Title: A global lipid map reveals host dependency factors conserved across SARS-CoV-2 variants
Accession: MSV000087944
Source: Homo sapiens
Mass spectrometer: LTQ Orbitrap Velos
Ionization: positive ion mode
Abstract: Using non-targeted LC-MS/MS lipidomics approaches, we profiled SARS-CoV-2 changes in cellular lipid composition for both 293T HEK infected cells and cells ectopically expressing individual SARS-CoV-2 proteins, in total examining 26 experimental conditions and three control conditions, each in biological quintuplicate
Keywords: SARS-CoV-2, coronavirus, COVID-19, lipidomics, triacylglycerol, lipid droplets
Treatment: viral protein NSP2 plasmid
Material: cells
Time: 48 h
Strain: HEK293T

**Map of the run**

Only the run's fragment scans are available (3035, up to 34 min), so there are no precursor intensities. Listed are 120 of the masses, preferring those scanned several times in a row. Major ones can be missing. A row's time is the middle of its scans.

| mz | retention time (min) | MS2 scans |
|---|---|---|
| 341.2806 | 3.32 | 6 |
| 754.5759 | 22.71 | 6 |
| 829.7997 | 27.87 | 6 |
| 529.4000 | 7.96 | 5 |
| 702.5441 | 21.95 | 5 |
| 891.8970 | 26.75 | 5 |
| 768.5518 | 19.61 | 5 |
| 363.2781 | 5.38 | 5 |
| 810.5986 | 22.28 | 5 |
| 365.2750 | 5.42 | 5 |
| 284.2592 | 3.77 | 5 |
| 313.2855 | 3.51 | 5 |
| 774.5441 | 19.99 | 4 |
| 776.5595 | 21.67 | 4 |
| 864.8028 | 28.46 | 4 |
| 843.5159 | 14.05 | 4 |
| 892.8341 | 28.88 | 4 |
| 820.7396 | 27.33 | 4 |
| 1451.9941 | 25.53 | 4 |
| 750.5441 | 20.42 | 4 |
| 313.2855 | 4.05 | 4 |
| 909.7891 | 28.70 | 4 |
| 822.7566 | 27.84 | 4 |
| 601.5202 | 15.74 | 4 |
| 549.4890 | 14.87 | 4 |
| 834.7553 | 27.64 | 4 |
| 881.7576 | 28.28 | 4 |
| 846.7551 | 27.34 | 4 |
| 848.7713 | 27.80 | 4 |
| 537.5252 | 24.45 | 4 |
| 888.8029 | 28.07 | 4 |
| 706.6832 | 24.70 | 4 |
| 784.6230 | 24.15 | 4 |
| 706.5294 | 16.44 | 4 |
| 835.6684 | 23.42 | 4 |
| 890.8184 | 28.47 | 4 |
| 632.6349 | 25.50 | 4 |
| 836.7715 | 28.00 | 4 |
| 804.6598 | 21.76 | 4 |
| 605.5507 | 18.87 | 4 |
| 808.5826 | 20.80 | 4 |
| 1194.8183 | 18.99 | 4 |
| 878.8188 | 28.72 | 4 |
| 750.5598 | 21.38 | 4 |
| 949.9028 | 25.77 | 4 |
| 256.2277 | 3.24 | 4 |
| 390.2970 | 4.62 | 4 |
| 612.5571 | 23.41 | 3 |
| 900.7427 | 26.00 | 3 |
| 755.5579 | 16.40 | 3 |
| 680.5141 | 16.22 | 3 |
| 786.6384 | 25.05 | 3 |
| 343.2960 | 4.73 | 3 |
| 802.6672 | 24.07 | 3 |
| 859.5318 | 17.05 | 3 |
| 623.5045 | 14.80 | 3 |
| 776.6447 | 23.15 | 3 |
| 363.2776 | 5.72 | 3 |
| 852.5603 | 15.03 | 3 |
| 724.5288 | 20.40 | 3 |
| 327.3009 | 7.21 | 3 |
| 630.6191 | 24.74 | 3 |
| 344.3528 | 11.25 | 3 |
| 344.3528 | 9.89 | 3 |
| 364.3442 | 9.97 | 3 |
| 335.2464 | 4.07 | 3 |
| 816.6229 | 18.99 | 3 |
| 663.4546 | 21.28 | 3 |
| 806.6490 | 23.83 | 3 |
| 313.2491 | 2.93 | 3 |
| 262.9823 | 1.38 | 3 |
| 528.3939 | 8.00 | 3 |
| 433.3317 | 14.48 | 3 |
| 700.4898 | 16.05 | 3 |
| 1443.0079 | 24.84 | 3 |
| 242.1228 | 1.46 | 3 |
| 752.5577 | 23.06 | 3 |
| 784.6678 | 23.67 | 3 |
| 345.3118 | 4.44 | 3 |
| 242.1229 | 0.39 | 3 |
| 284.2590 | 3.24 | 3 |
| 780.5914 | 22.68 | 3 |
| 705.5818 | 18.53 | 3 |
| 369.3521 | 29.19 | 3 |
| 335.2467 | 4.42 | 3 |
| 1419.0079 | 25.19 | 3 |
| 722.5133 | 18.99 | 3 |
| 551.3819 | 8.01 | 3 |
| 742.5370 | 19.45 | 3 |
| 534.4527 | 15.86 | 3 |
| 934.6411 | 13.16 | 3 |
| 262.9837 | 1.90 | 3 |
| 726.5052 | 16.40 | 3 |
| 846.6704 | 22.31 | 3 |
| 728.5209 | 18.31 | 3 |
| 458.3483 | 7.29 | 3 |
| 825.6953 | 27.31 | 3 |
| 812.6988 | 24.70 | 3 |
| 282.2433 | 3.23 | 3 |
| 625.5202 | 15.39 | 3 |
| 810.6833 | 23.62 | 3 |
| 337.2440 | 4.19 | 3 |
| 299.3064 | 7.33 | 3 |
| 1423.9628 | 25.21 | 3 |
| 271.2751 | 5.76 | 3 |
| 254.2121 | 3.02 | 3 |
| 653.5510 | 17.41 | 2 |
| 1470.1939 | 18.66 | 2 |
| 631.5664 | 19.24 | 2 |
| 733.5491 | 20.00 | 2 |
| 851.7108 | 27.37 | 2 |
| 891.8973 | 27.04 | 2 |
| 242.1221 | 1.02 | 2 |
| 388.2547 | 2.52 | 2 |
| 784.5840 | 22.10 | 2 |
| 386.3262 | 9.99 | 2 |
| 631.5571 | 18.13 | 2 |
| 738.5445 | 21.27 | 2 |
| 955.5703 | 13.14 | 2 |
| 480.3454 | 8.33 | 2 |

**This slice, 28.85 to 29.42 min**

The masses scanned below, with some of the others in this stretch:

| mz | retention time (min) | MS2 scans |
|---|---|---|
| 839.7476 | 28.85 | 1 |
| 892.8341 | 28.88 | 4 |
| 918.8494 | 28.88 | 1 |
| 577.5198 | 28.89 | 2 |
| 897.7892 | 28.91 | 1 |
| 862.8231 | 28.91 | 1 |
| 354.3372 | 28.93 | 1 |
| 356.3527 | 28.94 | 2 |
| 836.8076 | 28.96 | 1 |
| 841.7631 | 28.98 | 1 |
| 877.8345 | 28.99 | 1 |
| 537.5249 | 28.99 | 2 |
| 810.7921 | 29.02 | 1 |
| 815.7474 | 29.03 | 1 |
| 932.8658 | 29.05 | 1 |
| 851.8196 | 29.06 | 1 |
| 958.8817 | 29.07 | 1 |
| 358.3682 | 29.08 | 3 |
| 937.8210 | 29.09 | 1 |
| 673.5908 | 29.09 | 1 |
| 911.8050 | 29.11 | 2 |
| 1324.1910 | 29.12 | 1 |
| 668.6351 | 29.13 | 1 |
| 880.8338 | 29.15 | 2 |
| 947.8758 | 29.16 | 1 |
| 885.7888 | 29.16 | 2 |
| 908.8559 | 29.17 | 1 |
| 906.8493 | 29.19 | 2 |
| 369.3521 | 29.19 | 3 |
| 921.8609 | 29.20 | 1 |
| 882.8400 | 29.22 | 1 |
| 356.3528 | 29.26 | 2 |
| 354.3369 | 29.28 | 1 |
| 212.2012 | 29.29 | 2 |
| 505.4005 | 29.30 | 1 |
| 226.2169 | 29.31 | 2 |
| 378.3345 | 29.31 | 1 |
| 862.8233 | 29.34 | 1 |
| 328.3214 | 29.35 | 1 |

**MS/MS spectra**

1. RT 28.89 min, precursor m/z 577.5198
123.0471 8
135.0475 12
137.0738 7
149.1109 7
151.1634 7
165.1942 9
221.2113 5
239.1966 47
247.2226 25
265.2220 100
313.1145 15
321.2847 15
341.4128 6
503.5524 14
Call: Tentative composition C37H69O4+. A better scan would help confirm this. Some main peaks are unassigned, so the spectrum may be mixed.

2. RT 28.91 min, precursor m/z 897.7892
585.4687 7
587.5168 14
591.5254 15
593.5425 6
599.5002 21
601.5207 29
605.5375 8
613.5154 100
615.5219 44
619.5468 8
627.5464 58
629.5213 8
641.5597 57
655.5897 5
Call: Tentative composition C56H106NaO6+. Another ion of the same compound would help confirm this.

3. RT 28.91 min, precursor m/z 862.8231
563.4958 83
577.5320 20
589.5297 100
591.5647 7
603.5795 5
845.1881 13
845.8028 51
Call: Tentative composition C55H108NO5+.

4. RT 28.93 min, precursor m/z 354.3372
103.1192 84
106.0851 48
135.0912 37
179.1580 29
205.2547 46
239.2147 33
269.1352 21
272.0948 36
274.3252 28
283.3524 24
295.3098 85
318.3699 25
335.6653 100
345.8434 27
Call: Tentative composition C22H44NO2+. Some main peaks are unassigned, so the spectrum may be mixed.

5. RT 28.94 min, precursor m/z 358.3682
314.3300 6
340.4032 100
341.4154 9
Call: Tentative composition C22H48NO2+. Some main peaks are unassigned, so the spectrum may be mixed.

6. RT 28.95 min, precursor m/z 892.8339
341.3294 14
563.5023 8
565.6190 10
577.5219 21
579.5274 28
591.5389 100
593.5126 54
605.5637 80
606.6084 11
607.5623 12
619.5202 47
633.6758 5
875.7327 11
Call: Ion formula C56H110NO6+; adduct and structure open.

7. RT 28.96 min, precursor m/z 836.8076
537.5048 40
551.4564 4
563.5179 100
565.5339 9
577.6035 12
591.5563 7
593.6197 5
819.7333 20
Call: Tentative composition C53H106NO5+. Some main peaks are unassigned, so the spectrum may be mixed.

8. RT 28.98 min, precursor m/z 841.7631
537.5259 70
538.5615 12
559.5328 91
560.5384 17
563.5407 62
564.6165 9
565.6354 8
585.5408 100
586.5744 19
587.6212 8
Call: Tentative composition C53H102NaO5+. Another ion of the same compound would help confirm this.

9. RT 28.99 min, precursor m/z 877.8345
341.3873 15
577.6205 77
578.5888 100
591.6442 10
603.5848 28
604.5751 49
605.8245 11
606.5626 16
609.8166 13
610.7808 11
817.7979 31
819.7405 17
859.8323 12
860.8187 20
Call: Tentative composition C55H109N2O5+.

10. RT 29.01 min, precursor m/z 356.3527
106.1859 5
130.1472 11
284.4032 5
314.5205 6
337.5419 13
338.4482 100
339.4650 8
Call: Ion formula C22H46NO2+; adduct and structure open. A better scan would help confirm this. Some main peaks are unassigned, so the spectrum may be mixed.

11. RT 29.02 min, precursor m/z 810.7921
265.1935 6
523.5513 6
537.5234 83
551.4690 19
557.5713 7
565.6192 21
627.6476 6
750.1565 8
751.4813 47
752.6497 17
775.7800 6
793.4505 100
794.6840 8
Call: Tentative composition C51H104NO5+.

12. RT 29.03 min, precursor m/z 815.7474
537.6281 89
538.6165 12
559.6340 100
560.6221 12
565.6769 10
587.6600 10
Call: Tentative composition C51H100NaO5+. Another ion of the same compound would help confirm this.

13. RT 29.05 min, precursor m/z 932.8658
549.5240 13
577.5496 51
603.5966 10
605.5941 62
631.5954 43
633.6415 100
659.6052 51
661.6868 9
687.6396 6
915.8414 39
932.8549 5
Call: Ion formula C59H114NO6+; adduct and structure open. Likely class: Glycerolipids.
Peak assignments: 932.8549: precursor; 915.8414: C59H111O6+ (loss of NH3); 661.6868: C45H89O2+; 549.5240: C36H69O3+

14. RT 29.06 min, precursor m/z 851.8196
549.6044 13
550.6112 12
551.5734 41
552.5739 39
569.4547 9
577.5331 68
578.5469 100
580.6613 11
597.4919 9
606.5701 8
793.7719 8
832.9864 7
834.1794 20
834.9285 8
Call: Tentative composition C53H107N2O5+. A better scan would help confirm this.

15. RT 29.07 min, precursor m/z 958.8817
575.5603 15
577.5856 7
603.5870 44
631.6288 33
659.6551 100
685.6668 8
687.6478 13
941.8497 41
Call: Tentative composition C61H116NO6+. A better scan would help confirm this.

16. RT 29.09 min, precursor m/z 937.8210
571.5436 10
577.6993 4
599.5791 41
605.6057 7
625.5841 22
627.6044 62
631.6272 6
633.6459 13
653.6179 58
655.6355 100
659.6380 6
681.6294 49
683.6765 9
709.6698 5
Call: Ion formula C59H110NaO6+; adduct and structure open. A better scan would help confirm this.

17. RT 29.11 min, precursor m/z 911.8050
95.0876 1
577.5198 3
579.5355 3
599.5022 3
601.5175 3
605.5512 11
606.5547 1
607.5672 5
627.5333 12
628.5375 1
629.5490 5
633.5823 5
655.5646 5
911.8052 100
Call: Ion C57H108NaO6+, likely [M+Na]+ of C57H108O6; structure open. Likely class: Glycerolipids.
Peak assignments: 911.8052: precursor; 655.5646: C41H76NaO4+; 633.5823: C41H77O4+; 629.5490: C39H74NaO4+; 627.5333: C39H72NaO4+; 607.5672: C39H75O4+; 605.5512: C39H73O4+; 601.5175: C37H70NaO4+; 599.5022: C37H68NaO4+; 579.5355: C37H71O4+; 577.5198: C37H69O4+

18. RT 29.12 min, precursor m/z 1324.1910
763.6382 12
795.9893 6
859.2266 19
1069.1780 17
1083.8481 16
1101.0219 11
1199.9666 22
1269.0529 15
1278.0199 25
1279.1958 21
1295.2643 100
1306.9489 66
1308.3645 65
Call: Ion formula C90H156NaO4+; adduct and structure open. Another ion of the same compound would help confirm this. Some main peaks are unassigned, so the spectrum may be mixed.

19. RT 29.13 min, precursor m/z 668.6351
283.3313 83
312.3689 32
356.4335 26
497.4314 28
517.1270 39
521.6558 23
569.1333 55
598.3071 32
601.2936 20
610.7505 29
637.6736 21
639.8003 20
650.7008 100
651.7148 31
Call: Tentative composition C45H82NO2+. A better scan would help confirm this.

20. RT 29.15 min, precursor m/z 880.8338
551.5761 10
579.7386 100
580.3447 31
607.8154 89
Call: Tentative composition C55H110NO6+.

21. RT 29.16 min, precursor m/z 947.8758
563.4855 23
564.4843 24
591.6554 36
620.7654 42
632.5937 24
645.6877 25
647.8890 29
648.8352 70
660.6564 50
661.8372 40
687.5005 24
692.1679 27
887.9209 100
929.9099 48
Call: Tentative composition C59H115N2O6+. Another ion of the same compound would help confirm this.

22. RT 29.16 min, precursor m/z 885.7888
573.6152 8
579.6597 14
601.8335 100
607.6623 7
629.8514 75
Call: Ion formula C55H106NaO6+; adduct and structure open. A better scan would help confirm this. Some main peaks are unassigned, so the spectrum may be mixed.

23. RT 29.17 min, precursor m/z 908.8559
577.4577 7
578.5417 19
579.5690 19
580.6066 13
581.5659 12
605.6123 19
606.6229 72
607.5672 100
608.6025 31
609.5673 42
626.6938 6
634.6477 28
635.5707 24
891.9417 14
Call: Ion formula C57H112NO6+; adduct and structure open. What was isolated is the M+2 isotope of that ion.

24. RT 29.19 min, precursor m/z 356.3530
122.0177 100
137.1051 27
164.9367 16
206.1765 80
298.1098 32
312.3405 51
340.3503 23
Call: Ion formula C22H46NO2+; adduct and structure open. Some main peaks are unassigned, so the spectrum may be mixed.

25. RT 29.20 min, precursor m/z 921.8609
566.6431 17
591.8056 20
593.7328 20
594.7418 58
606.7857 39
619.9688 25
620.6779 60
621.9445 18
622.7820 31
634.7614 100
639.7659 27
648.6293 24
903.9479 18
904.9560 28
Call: Tentative composition C57H113N2O6+. Another ion of the same compound would help confirm this.

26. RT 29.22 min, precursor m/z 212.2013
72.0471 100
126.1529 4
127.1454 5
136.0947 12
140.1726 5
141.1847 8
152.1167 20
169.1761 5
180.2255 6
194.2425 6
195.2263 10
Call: Tentative composition C13H26NO+. Some main peaks are unassigned, so the spectrum may be mixed.

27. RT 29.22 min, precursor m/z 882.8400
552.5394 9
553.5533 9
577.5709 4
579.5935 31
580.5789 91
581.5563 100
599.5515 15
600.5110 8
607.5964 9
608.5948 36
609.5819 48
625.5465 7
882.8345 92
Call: Tentative composition C55H110NO6+. What was isolated is the M+2 isotope of that ion.

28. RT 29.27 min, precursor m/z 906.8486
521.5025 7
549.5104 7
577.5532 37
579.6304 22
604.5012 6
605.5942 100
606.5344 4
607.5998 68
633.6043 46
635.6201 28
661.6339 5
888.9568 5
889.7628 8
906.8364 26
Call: Comes out with scan 17, and the two masses fit one molecule, C57H108O6, as [M+Na]+ there and [M+NH4]+ here. So this ion is probably C57H112NO6+.

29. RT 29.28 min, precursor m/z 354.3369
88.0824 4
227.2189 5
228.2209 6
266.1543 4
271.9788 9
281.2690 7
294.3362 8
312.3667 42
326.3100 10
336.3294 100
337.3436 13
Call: Tentative composition C22H44NO2+.

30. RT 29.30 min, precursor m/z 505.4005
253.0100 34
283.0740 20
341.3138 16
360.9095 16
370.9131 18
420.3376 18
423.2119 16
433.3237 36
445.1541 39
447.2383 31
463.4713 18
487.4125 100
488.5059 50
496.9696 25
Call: Tentative composition C30H53N2O4+. A better scan would help confirm this. Some main peaks are unassigned, so the spectrum may be mixed.

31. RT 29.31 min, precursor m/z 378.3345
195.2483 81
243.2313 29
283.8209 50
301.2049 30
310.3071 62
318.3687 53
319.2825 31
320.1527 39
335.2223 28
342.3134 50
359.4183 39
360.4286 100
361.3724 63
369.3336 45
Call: Tentative composition C22H45NNaO2+. Another ion of the same compound would help confirm this. Some main peaks are unassigned, so the spectrum may be mixed.

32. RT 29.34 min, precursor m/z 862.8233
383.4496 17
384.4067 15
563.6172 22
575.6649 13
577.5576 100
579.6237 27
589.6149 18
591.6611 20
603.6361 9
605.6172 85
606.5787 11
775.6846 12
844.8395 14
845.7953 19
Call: Tentative composition C55H108NO5+.

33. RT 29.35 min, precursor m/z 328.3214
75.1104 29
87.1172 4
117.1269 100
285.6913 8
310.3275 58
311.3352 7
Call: Ion formula C20H42NO2+; adduct and structure open.
Peak assignments: 117.1269: C7H17O+; 87.1172: C6H15+

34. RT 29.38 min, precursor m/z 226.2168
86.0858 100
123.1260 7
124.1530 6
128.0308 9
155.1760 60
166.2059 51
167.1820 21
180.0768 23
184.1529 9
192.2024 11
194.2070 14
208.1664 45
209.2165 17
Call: Tentative composition C14H28NO+. A better scan would help confirm this. Some main peaks are unassigned, so the spectrum may be mixed.

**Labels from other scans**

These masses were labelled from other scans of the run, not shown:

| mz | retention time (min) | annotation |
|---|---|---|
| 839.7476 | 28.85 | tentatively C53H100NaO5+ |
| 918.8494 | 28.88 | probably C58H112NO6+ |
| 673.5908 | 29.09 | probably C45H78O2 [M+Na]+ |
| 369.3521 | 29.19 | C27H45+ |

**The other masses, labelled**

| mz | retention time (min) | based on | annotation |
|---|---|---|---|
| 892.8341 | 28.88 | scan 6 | probably C56H110NO6+ |
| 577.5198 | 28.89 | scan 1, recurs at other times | tentatively C37H69O4+ (the spectrum may be mixed) (perhaps background, or a peak's tail) |
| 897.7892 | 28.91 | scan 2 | tentatively C56H106NaO6+ |
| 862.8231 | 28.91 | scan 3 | tentatively C55H108NO5+ |
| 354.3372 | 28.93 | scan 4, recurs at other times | tentatively C22H44NO2+ (the spectrum may be mixed) (perhaps background, or a peak's tail) |
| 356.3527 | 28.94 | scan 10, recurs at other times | probably C22H46NO2+ (the spectrum may be mixed) (perhaps background, or a peak's tail) |
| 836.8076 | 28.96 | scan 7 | tentatively C53H106NO5+ (the spectrum may be mixed) |
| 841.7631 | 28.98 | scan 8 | tentatively C53H102NaO5+ |
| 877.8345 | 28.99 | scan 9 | tentatively C55H109N2O5+ |
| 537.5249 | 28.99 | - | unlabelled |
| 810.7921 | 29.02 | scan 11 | tentatively C51H104NO5+ |
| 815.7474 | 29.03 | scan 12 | tentatively C51H100NaO5+ |
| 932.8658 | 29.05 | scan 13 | C59H114NO6+ |
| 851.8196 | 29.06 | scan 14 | tentatively C53H107N2O5+ |
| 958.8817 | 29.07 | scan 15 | tentatively C61H116NO6+ |
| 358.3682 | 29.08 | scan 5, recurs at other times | tentatively C22H48NO2+ (the spectrum may be mixed) (perhaps background, or a peak's tail) |
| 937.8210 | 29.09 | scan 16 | probably C59H110NaO6+ |
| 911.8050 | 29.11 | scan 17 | probably C57H108O6 [M+Na]+ |
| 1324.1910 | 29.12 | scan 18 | probably C90H156NaO4+ (the spectrum may be mixed) |
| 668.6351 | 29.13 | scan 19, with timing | probably [M+NH4]+ of the molecule that gives 673.5908 (C45H78O2) |
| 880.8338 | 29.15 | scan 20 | tentatively C55H110NO6+ |
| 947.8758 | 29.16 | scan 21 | tentatively C59H115N2O6+ |
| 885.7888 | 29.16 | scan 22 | probably C55H106NaO6+ (the spectrum may be mixed) |
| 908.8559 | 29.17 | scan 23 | perhaps an isotope peak of C57H112NO6+ |
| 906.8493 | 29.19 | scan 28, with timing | probably [M+NH4]+ of the molecule that gives 911.8050 (C57H108O6) |
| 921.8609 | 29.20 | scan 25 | tentatively C57H113N2O6+ |
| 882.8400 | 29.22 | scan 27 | perhaps an isotope peak of C55H110NO6+ |
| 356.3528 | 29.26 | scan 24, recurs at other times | probably C22H46NO2+ (the spectrum may be mixed) (perhaps background, or a peak's tail) |
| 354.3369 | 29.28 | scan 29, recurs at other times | tentatively C22H44NO2+ (perhaps background, or a peak's tail) |
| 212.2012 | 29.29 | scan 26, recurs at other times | tentatively C13H26NO+ (the spectrum may be mixed) (perhaps background, or a peak's tail) |
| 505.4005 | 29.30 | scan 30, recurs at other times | tentatively C30H53N2O4+ (the spectrum may be mixed) (perhaps background, or a peak's tail) |
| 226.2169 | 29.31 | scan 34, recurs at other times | tentatively C14H28NO+ (the spectrum may be mixed) (perhaps background, or a peak's tail) |
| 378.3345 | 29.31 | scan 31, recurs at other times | tentatively C22H45NNaO2+ (the spectrum may be mixed) (perhaps background, or a peak's tail) |
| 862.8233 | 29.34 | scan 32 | tentatively C55H108NO5+ |
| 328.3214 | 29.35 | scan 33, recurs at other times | C20H42NO2+ (perhaps background, or a peak's tail) |

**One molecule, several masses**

- At 29.09 min, 2 masses probably come from one molecule, C45H78O2: 673.5908 [M+Na]+ and 668.6351 [M+NH4]+.
- At 29.11 min, 2 masses probably come from one molecule, C57H108O6: 911.8050 [M+Na]+ and 906.8493 [M+NH4]+.